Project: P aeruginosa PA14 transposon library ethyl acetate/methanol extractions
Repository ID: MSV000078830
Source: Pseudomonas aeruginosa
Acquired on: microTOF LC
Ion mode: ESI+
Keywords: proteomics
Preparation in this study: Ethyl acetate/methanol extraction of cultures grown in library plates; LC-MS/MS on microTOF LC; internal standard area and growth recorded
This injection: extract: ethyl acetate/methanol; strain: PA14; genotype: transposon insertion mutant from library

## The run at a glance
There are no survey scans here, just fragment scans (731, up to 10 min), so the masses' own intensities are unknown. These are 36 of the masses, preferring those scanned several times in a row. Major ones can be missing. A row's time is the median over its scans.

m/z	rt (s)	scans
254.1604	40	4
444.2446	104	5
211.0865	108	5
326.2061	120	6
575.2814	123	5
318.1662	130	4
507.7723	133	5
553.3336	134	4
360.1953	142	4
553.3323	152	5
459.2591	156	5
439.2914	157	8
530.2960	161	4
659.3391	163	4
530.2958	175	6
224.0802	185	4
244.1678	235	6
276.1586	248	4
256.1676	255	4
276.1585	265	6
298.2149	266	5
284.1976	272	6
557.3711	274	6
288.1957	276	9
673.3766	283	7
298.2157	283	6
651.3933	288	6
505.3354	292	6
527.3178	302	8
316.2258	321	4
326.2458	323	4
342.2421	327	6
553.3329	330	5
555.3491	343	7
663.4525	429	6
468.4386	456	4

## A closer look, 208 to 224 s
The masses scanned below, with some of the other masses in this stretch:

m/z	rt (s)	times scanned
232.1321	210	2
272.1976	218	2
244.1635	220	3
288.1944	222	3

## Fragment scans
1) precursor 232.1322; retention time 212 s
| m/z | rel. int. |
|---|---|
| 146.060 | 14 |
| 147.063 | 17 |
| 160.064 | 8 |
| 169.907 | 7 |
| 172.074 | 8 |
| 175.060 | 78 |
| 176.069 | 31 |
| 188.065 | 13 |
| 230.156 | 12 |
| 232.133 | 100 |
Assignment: Best ion formula, uncertain: C14H18NO2+. A better scan would help confirm this.

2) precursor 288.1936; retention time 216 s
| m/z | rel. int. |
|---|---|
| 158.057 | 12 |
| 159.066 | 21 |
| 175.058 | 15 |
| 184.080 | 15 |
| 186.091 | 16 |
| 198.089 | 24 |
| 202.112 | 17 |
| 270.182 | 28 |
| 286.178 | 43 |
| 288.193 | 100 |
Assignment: Best ion formula, uncertain: C18H26NO2+.

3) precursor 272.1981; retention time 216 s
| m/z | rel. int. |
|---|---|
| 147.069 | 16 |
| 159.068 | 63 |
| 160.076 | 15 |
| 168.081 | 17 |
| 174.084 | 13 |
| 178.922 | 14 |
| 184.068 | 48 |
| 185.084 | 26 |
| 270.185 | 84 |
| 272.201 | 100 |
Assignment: Best ion formula, uncertain: C18H26NO+.

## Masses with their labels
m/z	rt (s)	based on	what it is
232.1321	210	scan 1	tentatively C14H18NO2+
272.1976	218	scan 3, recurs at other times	tentatively C18H26NO+ (perhaps background, or a peak's tail)
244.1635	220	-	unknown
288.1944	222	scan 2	tentatively C18H26NO2+